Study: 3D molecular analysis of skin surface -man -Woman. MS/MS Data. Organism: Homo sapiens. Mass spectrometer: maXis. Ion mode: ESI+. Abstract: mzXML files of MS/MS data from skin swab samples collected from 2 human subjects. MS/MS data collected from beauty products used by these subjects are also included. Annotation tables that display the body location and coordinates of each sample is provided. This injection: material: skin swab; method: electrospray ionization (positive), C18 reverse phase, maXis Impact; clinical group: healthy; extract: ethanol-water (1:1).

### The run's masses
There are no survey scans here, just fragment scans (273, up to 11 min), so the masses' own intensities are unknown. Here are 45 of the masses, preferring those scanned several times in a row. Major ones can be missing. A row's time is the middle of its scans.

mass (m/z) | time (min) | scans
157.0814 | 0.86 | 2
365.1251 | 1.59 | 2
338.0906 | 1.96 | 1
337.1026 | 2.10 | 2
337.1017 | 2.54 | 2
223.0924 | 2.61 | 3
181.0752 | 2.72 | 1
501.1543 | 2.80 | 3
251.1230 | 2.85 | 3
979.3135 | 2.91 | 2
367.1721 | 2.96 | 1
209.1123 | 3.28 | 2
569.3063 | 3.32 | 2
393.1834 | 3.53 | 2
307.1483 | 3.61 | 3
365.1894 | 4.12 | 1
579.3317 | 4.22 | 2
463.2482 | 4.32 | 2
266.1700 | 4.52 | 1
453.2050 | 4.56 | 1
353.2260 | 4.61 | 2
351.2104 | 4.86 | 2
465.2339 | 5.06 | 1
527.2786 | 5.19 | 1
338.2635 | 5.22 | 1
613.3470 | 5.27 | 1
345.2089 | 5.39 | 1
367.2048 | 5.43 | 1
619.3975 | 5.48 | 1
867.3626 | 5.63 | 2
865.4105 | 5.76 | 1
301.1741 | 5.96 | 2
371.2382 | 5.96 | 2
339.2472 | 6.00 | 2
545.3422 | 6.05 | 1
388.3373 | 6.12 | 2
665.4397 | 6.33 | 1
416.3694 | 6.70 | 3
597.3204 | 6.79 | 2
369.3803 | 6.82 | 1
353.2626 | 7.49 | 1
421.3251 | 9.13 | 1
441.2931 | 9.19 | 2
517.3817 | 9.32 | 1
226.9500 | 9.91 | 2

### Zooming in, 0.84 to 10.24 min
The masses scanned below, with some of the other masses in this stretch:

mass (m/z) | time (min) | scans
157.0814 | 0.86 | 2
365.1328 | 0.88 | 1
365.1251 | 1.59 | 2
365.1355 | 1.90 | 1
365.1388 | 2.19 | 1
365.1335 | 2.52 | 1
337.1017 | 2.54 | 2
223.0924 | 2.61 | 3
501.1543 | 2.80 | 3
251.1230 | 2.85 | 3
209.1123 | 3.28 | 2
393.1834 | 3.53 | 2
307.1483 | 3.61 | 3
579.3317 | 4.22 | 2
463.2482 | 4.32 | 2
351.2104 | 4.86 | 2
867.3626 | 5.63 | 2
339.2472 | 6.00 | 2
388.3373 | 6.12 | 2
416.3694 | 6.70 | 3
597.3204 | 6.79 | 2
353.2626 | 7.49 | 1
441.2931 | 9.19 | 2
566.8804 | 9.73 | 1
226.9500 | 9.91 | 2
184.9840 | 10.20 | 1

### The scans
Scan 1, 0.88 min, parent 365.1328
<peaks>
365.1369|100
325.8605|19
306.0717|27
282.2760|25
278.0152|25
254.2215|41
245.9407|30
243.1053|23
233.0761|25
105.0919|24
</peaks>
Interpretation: Ion formula C20H22NaO5+; adduct and structure open. This ion alone may not settle the call. Much of the strong signal is not assigned to this ion.

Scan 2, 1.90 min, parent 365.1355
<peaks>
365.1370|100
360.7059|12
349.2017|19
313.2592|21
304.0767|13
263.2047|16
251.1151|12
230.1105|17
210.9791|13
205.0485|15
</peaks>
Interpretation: Best ion formula, uncertain: C20H22NaO5+. This ion alone may not settle the call.

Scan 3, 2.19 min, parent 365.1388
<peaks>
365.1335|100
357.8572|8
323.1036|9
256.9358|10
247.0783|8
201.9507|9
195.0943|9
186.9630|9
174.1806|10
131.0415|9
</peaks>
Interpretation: Best ion formula, uncertain: C20H22NaO5+. This ion alone may not settle the call.

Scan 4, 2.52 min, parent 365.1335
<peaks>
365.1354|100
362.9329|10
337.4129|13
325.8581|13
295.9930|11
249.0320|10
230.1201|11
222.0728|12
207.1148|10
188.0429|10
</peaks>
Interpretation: Best ion formula, uncertain: C20H22NaO5+. This ion alone may not settle the call.

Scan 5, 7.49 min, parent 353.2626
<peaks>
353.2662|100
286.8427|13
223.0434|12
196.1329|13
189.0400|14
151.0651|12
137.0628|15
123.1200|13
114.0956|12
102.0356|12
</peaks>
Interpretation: Best ion formula, uncertain: C19H38NaO4+. This ion alone may not settle the call. Much of the strong signal is not assigned to this ion.

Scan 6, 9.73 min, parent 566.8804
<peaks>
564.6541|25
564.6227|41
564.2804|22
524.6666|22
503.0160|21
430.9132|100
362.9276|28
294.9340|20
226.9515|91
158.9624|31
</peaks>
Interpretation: Likely inorganic or metal-containing ion. Confidence 0.65.

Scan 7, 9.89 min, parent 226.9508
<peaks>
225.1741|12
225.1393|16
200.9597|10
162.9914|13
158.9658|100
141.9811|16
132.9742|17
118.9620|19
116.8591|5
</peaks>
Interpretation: Likely salt cluster ion. Confidence 0.65.

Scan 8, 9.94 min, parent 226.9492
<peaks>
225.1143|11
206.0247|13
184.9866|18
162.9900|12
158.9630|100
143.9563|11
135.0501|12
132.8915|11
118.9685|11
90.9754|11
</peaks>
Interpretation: Likely salt cluster ion. Confidence 0.65.

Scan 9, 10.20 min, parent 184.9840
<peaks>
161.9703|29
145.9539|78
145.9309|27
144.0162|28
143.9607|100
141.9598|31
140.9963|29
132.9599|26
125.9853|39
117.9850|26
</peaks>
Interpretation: Likely inorganic or metal-containing ion. Confidence 0.65.

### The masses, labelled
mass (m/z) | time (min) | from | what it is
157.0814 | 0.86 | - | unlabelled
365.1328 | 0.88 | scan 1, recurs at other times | probably C20H22NaO5+ (the spectrum may be mixed) (perhaps background, or a peak's tail)
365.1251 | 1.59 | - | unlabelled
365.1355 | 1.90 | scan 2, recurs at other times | tentatively C20H22NaO5+ (perhaps background, or a peak's tail)
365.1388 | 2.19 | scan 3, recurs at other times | tentatively C20H22NaO5+ (perhaps background, or a peak's tail)
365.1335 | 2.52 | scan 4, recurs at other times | tentatively C20H22NaO5+ (perhaps background, or a peak's tail)
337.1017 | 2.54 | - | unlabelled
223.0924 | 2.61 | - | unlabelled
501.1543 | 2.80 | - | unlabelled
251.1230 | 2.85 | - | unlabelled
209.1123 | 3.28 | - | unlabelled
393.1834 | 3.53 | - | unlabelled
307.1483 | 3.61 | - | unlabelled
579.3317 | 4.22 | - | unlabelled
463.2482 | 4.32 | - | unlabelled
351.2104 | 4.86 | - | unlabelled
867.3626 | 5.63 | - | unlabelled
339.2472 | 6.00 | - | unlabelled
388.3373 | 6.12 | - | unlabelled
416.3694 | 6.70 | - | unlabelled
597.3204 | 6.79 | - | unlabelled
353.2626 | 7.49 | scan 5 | tentatively C19H38NaO4+ (the spectrum may be mixed)
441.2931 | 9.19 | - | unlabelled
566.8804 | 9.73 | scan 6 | probably an inorganic or metal-containing ion
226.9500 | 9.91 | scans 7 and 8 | probably a salt cluster ion
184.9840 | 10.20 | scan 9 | probably an inorganic or metal-containing ion